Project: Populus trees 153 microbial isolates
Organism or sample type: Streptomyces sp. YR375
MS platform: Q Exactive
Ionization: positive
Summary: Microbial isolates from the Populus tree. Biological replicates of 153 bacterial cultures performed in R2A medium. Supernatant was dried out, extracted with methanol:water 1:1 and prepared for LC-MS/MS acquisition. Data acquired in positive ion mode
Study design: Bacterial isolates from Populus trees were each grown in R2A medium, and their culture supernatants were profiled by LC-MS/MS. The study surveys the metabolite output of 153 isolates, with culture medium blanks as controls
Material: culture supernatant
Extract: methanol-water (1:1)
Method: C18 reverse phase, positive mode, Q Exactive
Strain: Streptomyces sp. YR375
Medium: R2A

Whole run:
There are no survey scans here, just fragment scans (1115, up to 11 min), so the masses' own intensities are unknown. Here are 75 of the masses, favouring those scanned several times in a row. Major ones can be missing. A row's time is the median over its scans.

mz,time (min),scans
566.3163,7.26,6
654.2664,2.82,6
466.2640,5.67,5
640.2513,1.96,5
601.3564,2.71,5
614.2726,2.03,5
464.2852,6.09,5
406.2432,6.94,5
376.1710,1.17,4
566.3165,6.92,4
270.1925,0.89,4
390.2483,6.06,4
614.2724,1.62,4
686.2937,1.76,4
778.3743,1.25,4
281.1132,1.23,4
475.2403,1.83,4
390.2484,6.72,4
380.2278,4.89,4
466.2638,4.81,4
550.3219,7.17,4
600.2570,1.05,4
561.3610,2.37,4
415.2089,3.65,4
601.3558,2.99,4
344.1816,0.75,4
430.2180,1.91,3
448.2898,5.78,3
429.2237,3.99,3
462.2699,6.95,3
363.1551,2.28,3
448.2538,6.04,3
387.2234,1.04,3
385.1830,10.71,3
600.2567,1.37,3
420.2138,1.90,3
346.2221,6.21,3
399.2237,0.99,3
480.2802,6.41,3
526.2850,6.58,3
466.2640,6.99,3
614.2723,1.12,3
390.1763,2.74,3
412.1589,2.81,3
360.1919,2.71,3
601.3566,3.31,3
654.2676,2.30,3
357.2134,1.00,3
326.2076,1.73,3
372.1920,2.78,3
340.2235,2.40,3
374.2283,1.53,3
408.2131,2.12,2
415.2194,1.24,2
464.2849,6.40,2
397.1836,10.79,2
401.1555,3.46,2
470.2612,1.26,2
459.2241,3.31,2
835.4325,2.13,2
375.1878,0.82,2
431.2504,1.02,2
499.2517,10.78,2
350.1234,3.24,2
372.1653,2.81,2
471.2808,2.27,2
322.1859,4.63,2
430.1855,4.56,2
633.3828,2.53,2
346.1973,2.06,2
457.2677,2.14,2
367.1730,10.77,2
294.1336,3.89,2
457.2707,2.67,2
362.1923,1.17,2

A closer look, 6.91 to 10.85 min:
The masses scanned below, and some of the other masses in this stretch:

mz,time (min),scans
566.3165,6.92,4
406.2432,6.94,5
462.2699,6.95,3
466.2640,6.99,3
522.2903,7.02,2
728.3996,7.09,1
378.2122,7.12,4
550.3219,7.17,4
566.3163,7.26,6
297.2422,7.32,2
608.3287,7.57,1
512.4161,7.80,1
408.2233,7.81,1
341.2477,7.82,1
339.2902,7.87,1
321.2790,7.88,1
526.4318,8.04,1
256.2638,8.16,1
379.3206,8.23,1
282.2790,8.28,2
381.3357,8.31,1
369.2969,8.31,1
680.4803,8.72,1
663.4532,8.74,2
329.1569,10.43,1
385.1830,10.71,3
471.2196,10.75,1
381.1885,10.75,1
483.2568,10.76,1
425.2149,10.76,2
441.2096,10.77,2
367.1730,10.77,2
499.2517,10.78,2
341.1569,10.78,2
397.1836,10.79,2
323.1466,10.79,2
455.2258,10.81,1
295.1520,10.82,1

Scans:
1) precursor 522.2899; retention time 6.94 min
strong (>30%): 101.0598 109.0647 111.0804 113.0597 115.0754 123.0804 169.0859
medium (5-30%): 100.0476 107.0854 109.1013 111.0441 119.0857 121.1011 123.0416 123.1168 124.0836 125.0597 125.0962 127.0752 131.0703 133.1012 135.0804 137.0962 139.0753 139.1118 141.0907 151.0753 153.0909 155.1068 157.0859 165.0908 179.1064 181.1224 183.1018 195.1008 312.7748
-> Ion C24H44NO11+, likely [M+NH4]+ of C24H40O11; structure open. Estimated probability 0.80.
Assigned peaks:
  101.0598 = C5H9O2+
  107.0854 = C8H11+
  109.0647 = C7H9O+
  109.1013 = C8H13+
  111.0441 = C6H7O2+
  111.0804 = C7H11O+
  113.0597 = C6H9O2+
  115.0754 = C6H11O2+
  119.0857 = C9H11+
  121.1011 = C9H13+
  123.0804 = C8H11O+
  123.1168 = C9H15+
  125.0597 = C7H9O2+
  125.0962 = C8H13O+
  127.0752 = C7H11O2+
  131.0703 = C6H11O3+
  133.1012 = C10H13+
  135.0804 = C9H11O+
  137.0962 = C9H13O+
  139.0753 = C8H11O2+
  139.1118 = C9H15O+
  141.0907 = C8H13O2+
  151.0753 = C9H11O2+
  153.0909 = C9H13O2+
  155.1068 = C9H15O2+
  157.0859 = C8H13O3+
  165.0908 = C10H13O2+
  169.0859 = C9H13O3+
  179.1064 = C11H15O2+
  181.1224 = C11H17O2+
  183.1018 = C10H15O3+
  195.1008 = C11H15O3+

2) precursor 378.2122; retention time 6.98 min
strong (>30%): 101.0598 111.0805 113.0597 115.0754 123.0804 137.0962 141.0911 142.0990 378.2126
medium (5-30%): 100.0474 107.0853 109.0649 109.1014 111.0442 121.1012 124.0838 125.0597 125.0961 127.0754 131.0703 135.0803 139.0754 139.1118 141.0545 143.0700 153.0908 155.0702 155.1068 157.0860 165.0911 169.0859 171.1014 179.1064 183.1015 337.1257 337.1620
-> Ion formula probably C17H32NO8+. Estimated probability 0.58.
Assigned peaks:
  101.0598 = C5H9O2+
  107.0853 = C8H11+
  109.0649 = C7H9O+
  109.1014 = C8H13+
  111.0442 = C6H7O2+
  111.0805 = C7H11O+
  113.0597 = C6H9O2+
  115.0754 = C6H11O2+
  121.1012 = C9H13+
  123.0804 = C8H11O+
  125.0597 = C7H9O2+
  125.0961 = C8H13O+
  127.0754 = C7H11O2+
  131.0703 = C6H11O3+
  135.0803 = C9H11O+
  137.0962 = C9H13O+
  139.0754 = C8H11O2+
  139.1118 = C9H15O+
  141.0545 = C7H9O3+
  141.0911 = C8H13O2+
  143.0700 = C7H11O3+
  153.0908 = C9H13O2+
  155.0702 = C8H11O3+
  155.1068 = C9H15O2+
  157.0860 = C8H13O3+
  165.0911 = C10H13O2+
  169.0859 = C9H13O3+
  171.1014 = C9H15O3+
  179.1064 = C11H15O2+
  183.1015 = C10H15O3+
  378.2126 = precursor

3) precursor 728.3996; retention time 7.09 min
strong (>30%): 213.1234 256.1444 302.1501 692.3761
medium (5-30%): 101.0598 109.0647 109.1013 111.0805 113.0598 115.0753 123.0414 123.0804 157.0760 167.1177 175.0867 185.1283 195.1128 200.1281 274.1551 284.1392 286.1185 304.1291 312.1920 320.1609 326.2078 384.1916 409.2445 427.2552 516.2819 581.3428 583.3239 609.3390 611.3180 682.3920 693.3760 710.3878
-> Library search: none. Formula candidates: C35H58N3O13+ 0.11. Small ions: 157.0760 C10H9N2+, 123.0804 C8H11O+, 115.0753 C6H11O2+, 113.0598 C6H9O2+, 111.0805 C7H11O+, 109.1013 C8H13+, 109.0647 C7H9O+, 101.0598 C5H9O2+.

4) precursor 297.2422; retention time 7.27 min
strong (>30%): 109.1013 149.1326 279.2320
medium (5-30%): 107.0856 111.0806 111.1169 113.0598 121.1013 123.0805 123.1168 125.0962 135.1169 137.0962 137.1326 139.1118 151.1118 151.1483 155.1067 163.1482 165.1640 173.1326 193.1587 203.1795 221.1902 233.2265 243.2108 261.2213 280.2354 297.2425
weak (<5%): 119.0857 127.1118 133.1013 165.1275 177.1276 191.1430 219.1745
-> Ion C18H33O3+, likely [M+H]+ of C18H32O3; structure open. Estimated probability 0.76.
Assigned peaks:
  107.0856 = C8H11+
  109.1013 = C8H13+
  111.0806 = C7H11O+
  111.1169 = C8H15+
  113.0598 = C6H9O2+
  119.0857 = C9H11+
  121.1013 = C9H13+
  123.0805 = C8H11O+
  123.1168 = C9H15+
  125.0962 = C8H13O+
  133.1013 = C10H13+
  135.1169 = C10H15+
  137.0962 = C9H13O+
  137.1326 = C10H17+
  139.1118 = C9H15O+
  149.1326 = C11H17+
  151.1118 = C10H15O+
  151.1483 = C11H19+
  155.1067 = C9H15O2+
  163.1482 = C12H19+
  165.1640 = C12H21+
  193.1587 = C13H21O+
  203.1795 = C15H23+
  219.1745 = C15H23O+
  221.1902 = C15H25O+ loss of C3H8O2
  233.2265 = C17H29+ loss of CH2O2 + H2O
  243.2108 = C18H27+ loss of 3 H2O
  261.2213 = C18H29O+ loss of 2 H2O
  279.2320 = C18H31O2+ loss of H2O
  297.2425 = precursor

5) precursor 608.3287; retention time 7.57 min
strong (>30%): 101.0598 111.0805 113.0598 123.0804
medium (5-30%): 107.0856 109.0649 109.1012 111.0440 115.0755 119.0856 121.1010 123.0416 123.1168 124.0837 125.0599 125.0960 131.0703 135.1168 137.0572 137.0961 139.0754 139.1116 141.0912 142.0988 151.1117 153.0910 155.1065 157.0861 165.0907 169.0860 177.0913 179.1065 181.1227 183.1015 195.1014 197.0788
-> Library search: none. No confident formula. Small ions: 157.0861 C8H13O3+, 155.1065 C9H15O2+, 151.1117 C10H15O+, 141.0912 C8H13O2+, 139.1116 C9H15O+, 137.0961 C9H13O+, 135.1168 C10H15+, 131.0703 C6H11O3+, 125.0960 C8H13O+, 125.0599 C7H9O2+, 123.1168 C9H15+, 123.0804 C8H11O+, 121.1010 C9H13+, 119.0856 C9H11+, 115.0755 C6H11O2+, 113.0598 C6H9O2+, 111.0805 C7H11O+, 111.0440 C6H7O2+, 109.1012 C8H13+, 109.0649 C7H9O+, 107.0856 C8H11+, 101.0598 C5H9O2+.

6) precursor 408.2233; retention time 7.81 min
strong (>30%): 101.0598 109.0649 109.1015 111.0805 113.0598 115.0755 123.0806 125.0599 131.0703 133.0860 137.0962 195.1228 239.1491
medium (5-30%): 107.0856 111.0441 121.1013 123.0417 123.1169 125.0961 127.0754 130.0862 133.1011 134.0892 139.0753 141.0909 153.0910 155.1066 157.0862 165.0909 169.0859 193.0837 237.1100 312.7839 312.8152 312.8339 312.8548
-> Ion C18H34NO9+, likely [M+NH4]+ of C18H30O9; structure open. Estimated probability 0.73.
Assigned peaks:
  101.0598 = C5H9O2+
  107.0856 = C8H11+
  109.0649 = C7H9O+
  109.1015 = C8H13+
  111.0441 = C6H7O2+
  111.0805 = C7H11O+
  113.0598 = C6H9O2+
  115.0755 = C6H11O2+
  121.1013 = C9H13+
  123.0806 = C8H11O+
  123.1169 = C9H15+
  125.0599 = C7H9O2+
  125.0961 = C8H13O+
  127.0754 = C7H11O2+
  131.0703 = C6H11O3+
  133.0860 = C6H13O3+
  133.1011 = C10H13+
  137.0962 = C9H13O+
  139.0753 = C8H11O2+
  141.0909 = C8H13O2+
  153.0910 = C9H13O2+
  155.1066 = C9H15O2+
  157.0862 = C8H13O3+
  165.0909 = C10H13O2+
  169.0859 = C9H13O3+
  195.1228 = C8H19O5+
  239.1491 = C10H23O6+

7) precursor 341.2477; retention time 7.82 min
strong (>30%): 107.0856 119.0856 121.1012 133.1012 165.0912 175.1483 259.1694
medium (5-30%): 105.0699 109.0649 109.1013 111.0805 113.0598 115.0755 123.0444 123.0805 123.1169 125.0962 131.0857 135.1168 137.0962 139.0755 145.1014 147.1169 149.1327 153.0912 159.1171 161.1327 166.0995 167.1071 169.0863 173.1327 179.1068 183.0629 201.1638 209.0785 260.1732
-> The ion is C23H33O2+. Estimated probability 0.93.
Assigned peaks:
  105.0699 = C8H9+
  107.0856 = C8H11+
  109.0649 = C7H9O+
  109.1013 = C8H13+
  111.0805 = C7H11O+
  113.0598 = C6H9O2+
  115.0755 = C6H11O2+
  119.0856 = C9H11+
  121.1012 = C9H13+
  123.0444 = C7H7O2+
  123.0805 = C8H11O+
  123.1169 = C9H15+
  125.0962 = C8H13O+
  131.0857 = C10H11+
  133.1012 = C10H13+
  135.1168 = C10H15+
  137.0962 = C9H13O+
  139.0755 = C8H11O2+
  145.1014 = C11H13+
  147.1169 = C11H15+
  149.1327 = C11H17+
  153.0912 = C9H13O2+
  159.1171 = C12H15+
  161.1327 = C12H17+
  165.0912 = C10H13O2+
  166.0995 = C10H14O2+•
  167.1071 = C10H15O2+
  173.1327 = C13H17+
  175.1483 = C13H19+
  179.1068 = C11H15O2+
  201.1638 = C15H21+
  259.1694 = C17H23O2+ loss of C6H10

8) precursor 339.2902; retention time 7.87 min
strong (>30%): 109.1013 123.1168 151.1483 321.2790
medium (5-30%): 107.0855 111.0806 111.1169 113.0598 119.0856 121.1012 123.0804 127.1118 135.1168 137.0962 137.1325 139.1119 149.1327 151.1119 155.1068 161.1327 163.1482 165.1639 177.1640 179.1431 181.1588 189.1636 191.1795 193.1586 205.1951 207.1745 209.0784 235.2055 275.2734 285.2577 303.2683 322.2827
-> The ion is C21H39O3+. Estimated probability 0.99.
Assigned peaks:
  107.0855 = C8H11+
  109.1013 = C8H13+
  111.0806 = C7H11O+
  111.1169 = C8H15+
  113.0598 = C6H9O2+
  119.0856 = C9H11+
  121.1012 = C9H13+
  123.0804 = C8H11O+
  123.1168 = C9H15+
  127.1118 = C8H15O+
  135.1168 = C10H15+
  137.0962 = C9H13O+
  137.1325 = C10H17+
  139.1119 = C9H15O+
  149.1327 = C11H17+
  151.1119 = C10H15O+
  151.1483 = C11H19+
  155.1068 = C9H15O2+
  161.1327 = C12H17+
  163.1482 = C12H19+
  165.1639 = C12H21+
  177.1640 = C13H21+
  179.1431 = C12H19O+
  181.1588 = C12H21O+
  191.1795 = C14H23+
  193.1586 = C13H21O+
  205.1951 = C15H25+
  207.1745 = C14H23O+
  235.2055 = C16H27O+
  275.2734 = C20H35+ loss of CH2O2 + H2O
  285.2577 = C21H33+ loss of 3 H2O
  303.2683 = C21H35O+ loss of 2 H2O
  321.2790 = C21H37O2+ loss of H2O

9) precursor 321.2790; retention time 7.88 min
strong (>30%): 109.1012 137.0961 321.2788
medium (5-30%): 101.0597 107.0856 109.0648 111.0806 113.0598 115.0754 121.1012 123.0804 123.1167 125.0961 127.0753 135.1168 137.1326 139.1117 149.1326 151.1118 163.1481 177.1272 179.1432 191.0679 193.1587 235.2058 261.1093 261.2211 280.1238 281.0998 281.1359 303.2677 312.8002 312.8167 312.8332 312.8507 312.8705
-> The ion is C21H37O2+. Estimated probability 1.00.
Assigned peaks:
  101.0597 = C5H9O2+
  107.0856 = C8H11+
  109.0648 = C7H9O+
  109.1012 = C8H13+
  111.0806 = C7H11O+
  113.0598 = C6H9O2+
  115.0754 = C6H11O2+
  121.1012 = C9H13+
  123.0804 = C8H11O+
  123.1167 = C9H15+
  125.0961 = C8H13O+
  127.0753 = C7H11O2+
  135.1168 = C10H15+
  137.0961 = C9H13O+
  137.1326 = C10H17+
  139.1117 = C9H15O+
  149.1326 = C11H17+
  151.1118 = C10H15O+
  163.1481 = C12H19+
  177.1272 = C12H17O+
  179.1432 = C12H19O+
  193.1587 = C13H21O+
  235.2058 = C16H27O+ loss of C5H10O
  261.2211 = C18H29O+ loss of C3H8O
  303.2677 = C21H35O+ loss of H2O
  321.2788 = precursor

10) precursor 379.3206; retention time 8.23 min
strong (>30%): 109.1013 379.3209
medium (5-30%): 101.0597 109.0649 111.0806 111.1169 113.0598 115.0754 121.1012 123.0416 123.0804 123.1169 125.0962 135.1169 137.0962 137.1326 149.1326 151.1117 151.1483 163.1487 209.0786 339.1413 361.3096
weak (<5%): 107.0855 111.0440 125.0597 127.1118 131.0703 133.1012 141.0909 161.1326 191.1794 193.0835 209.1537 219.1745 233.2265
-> The ion is C24H43O3+. Estimated probability 0.95.
Assigned peaks:
  101.0597 = C5H9O2+
  107.0855 = C8H11+
  109.0649 = C7H9O+
  109.1013 = C8H13+
  111.0440 = C6H7O2+
  111.0806 = C7H11O+
  111.1169 = C8H15+
  113.0598 = C6H9O2+
  115.0754 = C6H11O2+
  121.1012 = C9H13+
  123.0804 = C8H11O+
  123.1169 = C9H15+
  125.0597 = C7H9O2+
  125.0962 = C8H13O+
  127.1118 = C8H15O+
  131.0703 = C6H11O3+
  133.1012 = C10H13+
  135.1169 = C10H15+
  137.0962 = C9H13O+
  137.1326 = C10H17+
  141.0909 = C8H13O2+
  149.1326 = C11H17+
  151.1117 = C10H15O+
  151.1483 = C11H19+
  161.1326 = C12H17+
  163.1487 = C12H19+
  191.1794 = C14H23+
  209.1537 = C13H21O2+
  219.1745 = C15H23O+
  233.2265 = C17H29+
  361.3096 = C24H41O2+ loss of H2O
  379.3209 = precursor

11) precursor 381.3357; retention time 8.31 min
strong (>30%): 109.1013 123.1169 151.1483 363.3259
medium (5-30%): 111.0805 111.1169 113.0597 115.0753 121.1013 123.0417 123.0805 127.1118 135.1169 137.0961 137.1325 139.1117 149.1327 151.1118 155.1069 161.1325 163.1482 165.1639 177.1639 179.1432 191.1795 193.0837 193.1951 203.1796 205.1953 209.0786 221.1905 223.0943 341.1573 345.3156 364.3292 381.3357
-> Ion C24H45O3+, likely [M+H]+ of C24H44O3; structure open. Estimated probability 0.79.
Assigned peaks:
  109.1013 = C8H13+
  111.0805 = C7H11O+
  111.1169 = C8H15+
  113.0597 = C6H9O2+
  115.0753 = C6H11O2+
  121.1013 = C9H13+
  123.0805 = C8H11O+
  123.1169 = C9H15+
  127.1118 = C8H15O+
  135.1169 = C10H15+
  137.0961 = C9H13O+
  137.1325 = C10H17+
  139.1117 = C9H15O+
  149.1327 = C11H17+
  151.1118 = C10H15O+
  151.1483 = C11H19+
  155.1069 = C9H15O2+
  161.1325 = C12H17+
  163.1482 = C12H19+
  165.1639 = C12H21+
  177.1639 = C13H21+
  179.1432 = C12H19O+
  191.1795 = C14H23+
  193.1951 = C14H25+
  203.1796 = C15H23+
  205.1953 = C15H25+
  221.1905 = C15H25O+
  345.3156 = C24H41O+ loss of 2 H2O
  363.3259 = C24H43O2+ loss of H2O
  381.3357 = precursor

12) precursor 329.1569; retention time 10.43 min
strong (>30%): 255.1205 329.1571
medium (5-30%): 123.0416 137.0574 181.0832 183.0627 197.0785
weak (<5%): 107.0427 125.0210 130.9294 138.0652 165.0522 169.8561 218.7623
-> Ion C14H26NaO7+, likely [M+Na]+ of C14H26O7; structure open. A better scan would help confirm this. Estimated probability 0.70.
Assigned peaks:
  123.0416 = C5H8NaO2+
  125.0210 = C4H6NaO3+
  137.0574 = C6H10NaO2+
  165.0522 = C7H10NaO3+
  181.0832 = C8H14NaO3+
  183.0627 = C7H12NaO4+
  197.0785 = C8H14NaO4+
  255.1205 = C11H20NaO5+ loss of C3H6O2
  329.1571 = precursor

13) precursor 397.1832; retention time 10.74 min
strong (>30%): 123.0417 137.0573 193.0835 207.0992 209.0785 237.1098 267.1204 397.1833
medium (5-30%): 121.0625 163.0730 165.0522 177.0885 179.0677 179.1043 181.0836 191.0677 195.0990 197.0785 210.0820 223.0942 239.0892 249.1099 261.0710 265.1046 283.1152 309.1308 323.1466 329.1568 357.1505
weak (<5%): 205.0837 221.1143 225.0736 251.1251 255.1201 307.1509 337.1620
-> Ion C18H30NaO8+, likely [M+Na]+ of C18H30O8; structure open. Estimated probability 0.94.
Assigned peaks:
  121.0625 = C6H10NaO+
  123.0417 = C5H8NaO2+
  137.0573 = C6H10NaO2+
  163.0730 = C8H12NaO2+
  165.0522 = C7H10NaO3+
  177.0885 = C9H14NaO2+
  179.0677 = C8H12NaO3+
  179.1043 = C9H16NaO2+
  181.0836 = C8H14NaO3+
  191.0677 = C9H12NaO3+
  193.0835 = C9H14NaO3+
  195.0990 = C9H16NaO3+
  197.0785 = C8H14NaO4+
  205.0837 = C10H14NaO3+
  207.0992 = C10H16NaO3+
  209.0785 = C9H14NaO4+
  221.1143 = C11H18NaO3+
  223.0942 = C10H16NaO4+
  225.0736 = C9H14NaO5+
  237.1098 = C11H18NaO4+
  239.0892 = C10H16NaO5+
  249.1099 = C12H18NaO4+
  251.1251 = C12H20NaO4+
  255.1201 = C11H20NaO5+
  265.1046 = C12H18NaO5+
  267.1204 = C12H20NaO5+
  283.1152 = C12H20NaO6+
  307.1509 = C15H24NaO5+ loss of C3H6O3
  309.1308 = C14H22NaO6+ loss of C4H8O2
  323.1466 = C15H24NaO6+ loss of C3H6O2
  329.1568 = C14H26NaO7+ loss of C4H4O
  337.1620 = C16H26NaO6+ loss of C2H4O2
  397.1833 = precursor

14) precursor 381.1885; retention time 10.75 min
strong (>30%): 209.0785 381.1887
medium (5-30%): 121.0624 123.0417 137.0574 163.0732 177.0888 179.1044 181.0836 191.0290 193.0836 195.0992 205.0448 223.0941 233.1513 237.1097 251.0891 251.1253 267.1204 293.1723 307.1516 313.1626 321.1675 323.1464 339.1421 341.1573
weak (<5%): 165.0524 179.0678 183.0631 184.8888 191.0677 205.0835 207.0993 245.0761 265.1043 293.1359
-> Ion C18H30NaO7+, likely [M+Na]+ of C18H30O7; structure open. Estimated probability 0.93.
Assigned peaks:
  121.0624 = C6H10NaO+
  123.0417 = C5H8NaO2+
  137.0574 = C6H10NaO2+
  163.0732 = C8H12NaO2+
  165.0524 = C7H10NaO3+
  177.0888 = C9H14NaO2+
  179.0678 = C8H12NaO3+
  179.1044 = C9H16NaO2+
  181.0836 = C8H14NaO3+
  183.0631 = C7H12NaO4+
  191.0677 = C9H12NaO3+
  193.0836 = C9H14NaO3+
  195.0992 = C9H16NaO3+
  205.0835 = C10H14NaO3+
  207.0993 = C10H16NaO3+
  209.0785 = C9H14NaO4+
  223.0941 = C10H16NaO4+
  233.1513 = C13H22NaO2+
  237.1097 = C11H18NaO4+
  251.0891 = C11H16NaO5+
  251.1253 = C12H20NaO4+
  265.1043 = C12H18NaO5+
  267.1204 = C12H20NaO5+
  293.1359 = C14H22NaO5+ loss of C4H8O2
  293.1723 = C15H26NaO4+ loss of C3H4O3
  307.1516 = C15H24NaO5+ loss of C3H6O2
  313.1626 = C14H26NaO6+ loss of C4H4O
  321.1675 = C16H26NaO5+ loss of C2H4O2
  323.1464 = C15H24NaO6+ loss of C3H6O
  339.1421 = C15H24NaO7+ loss of C3H6
  341.1573 = C15H26NaO7+ loss of C3H4
  381.1887 = precursor

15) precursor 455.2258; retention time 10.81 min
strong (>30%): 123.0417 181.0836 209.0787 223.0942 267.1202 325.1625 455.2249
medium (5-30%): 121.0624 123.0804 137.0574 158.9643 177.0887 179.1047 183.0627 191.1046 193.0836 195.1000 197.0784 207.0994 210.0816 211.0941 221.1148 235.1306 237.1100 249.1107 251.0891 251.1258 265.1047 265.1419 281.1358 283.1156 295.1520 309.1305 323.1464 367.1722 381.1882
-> Ion C21H36NaO9+, likely [M+Na]+ of C21H36O9; structure open. Estimated probability 0.91.
Assigned peaks:
  121.0624 = C6H10NaO+
  123.0417 = C5H8NaO2+
  123.0804 = C8H11O+
  137.0574 = C6H10NaO2+
  177.0887 = C9H14NaO2+
  179.1047 = C9H16NaO2+
  181.0836 = C8H14NaO3+
  183.0627 = C7H12NaO4+
  191.1046 = C10H16NaO2+
  193.0836 = C9H14NaO3+
  195.1000 = C9H16NaO3+
  197.0784 = C8H14NaO4+
  207.0994 = C10H16NaO3+
  209.0787 = C9H14NaO4+
  211.0941 = C9H16NaO4+
  221.1148 = C11H18NaO3+
  223.0942 = C10H16NaO4+
  235.1306 = C12H20NaO3+
  237.1100 = C11H18NaO4+
  249.1107 = C12H18NaO4+
  251.0891 = C11H16NaO5+
  251.1258 = C12H20NaO4+
  265.1047 = C12H18NaO5+
  265.1419 = C13H22NaO4+
  267.1202 = C12H20NaO5+
  281.1358 = C13H22NaO5+
  283.1156 = C12H20NaO6+
  295.1520 = C14H24NaO5+
  309.1305 = C14H22NaO6+
  323.1464 = C15H24NaO6+
  325.1625 = C15H26NaO6+
  367.1722 = C17H28NaO7+ loss of C4H8O2
  381.1882 = C18H30NaO7+ loss of C3H6O2
  455.2249 = precursor

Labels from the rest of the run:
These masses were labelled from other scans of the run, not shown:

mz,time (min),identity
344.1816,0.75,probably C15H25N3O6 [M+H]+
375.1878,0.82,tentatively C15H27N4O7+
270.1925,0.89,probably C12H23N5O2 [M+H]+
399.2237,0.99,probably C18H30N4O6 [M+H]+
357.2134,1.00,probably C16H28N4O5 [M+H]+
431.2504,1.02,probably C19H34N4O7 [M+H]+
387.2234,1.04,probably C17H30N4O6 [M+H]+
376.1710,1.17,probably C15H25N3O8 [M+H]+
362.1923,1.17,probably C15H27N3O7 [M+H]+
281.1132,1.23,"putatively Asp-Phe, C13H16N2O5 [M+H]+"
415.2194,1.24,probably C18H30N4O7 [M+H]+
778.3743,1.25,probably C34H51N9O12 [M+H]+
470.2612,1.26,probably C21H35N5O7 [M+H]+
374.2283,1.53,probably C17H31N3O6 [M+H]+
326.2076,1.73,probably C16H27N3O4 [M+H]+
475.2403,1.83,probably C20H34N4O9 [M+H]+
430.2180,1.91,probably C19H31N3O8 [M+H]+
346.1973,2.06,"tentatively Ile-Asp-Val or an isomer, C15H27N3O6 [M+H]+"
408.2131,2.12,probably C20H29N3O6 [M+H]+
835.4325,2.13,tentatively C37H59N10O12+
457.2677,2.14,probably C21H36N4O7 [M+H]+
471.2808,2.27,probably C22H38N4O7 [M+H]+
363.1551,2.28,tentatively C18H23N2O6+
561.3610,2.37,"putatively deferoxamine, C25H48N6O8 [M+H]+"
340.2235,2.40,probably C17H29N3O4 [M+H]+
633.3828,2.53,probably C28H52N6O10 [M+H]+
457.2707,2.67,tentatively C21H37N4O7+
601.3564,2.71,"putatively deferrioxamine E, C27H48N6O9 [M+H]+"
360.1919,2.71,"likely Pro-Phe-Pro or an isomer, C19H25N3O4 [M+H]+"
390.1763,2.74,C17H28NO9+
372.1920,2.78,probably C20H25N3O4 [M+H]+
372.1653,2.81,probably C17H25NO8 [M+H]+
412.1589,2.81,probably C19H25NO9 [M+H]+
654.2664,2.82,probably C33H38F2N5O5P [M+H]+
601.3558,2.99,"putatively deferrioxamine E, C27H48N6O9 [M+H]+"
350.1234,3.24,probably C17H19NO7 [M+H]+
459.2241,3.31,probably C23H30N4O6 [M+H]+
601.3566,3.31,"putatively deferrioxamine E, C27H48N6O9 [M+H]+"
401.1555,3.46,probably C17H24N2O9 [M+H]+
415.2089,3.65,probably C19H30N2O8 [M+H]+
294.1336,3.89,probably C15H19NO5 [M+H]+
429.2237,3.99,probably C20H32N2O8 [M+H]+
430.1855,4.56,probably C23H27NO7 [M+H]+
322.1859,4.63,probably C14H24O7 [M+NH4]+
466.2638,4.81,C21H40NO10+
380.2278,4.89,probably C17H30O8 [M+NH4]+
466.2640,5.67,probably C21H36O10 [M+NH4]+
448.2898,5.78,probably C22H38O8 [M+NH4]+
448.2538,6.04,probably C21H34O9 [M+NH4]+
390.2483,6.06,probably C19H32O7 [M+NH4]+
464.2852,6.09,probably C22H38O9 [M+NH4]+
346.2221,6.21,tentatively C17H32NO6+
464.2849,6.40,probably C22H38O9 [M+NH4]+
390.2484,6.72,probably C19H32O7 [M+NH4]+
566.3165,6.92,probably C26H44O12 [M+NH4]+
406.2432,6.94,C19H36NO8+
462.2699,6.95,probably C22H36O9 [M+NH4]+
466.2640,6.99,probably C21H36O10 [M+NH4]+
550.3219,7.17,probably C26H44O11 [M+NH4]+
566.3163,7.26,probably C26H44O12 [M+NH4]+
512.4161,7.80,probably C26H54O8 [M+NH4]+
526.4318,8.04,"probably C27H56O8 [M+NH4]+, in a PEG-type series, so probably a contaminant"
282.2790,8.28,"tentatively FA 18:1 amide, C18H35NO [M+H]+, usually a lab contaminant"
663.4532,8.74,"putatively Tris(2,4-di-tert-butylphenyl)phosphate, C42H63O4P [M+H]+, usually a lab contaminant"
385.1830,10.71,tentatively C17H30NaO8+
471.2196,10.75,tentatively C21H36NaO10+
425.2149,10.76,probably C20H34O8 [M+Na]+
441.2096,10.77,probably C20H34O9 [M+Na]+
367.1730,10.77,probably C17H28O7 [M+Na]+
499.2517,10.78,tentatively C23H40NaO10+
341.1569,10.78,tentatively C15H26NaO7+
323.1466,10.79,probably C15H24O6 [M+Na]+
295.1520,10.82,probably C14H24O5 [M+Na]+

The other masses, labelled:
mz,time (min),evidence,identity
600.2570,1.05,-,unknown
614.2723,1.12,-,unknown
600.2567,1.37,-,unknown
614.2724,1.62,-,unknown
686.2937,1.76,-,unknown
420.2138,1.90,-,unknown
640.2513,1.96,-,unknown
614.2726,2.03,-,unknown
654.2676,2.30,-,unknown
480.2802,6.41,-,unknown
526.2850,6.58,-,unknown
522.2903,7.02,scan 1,probably C24H40O11 [M+NH4]+
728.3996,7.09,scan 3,unknown
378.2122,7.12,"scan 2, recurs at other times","tentatively C17H32NO8+ (perhaps background, or a peak's tail)"
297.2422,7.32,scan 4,probably C18H32O3 [M+H]+
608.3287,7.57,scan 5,unknown
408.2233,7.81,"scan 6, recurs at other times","probably C18H30O9 [M+NH4]+ (perhaps background, or a peak's tail)"
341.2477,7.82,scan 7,C23H33O2+
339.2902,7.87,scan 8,C21H39O3+
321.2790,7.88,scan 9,C21H37O2+
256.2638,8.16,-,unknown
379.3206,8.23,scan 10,C24H43O3+
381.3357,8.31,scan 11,probably C24H44O3 [M+H]+
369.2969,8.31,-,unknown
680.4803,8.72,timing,"probably [M+NH4]+ of the molecule that gives 663.4532 (putatively Tris(2,4-di-tert-butylphenyl)phosphate), usually a lab contaminant"
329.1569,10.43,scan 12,probably C14H26O7 [M+Na]+
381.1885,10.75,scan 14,probably C18H30O7 [M+Na]+
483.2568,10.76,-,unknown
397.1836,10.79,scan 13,probably C18H30O8 [M+Na]+
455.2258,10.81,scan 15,probably C21H36O9 [M+Na]+

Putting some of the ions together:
- At 8.74 min, 2 masses probably come from one molecule, putatively Tris(2,4-di-tert-butylphenyl)phosphate (C42H63O4P), usually a lab contaminant: 663.4532 [M+H]+ and 680.4803 [M+NH4]+.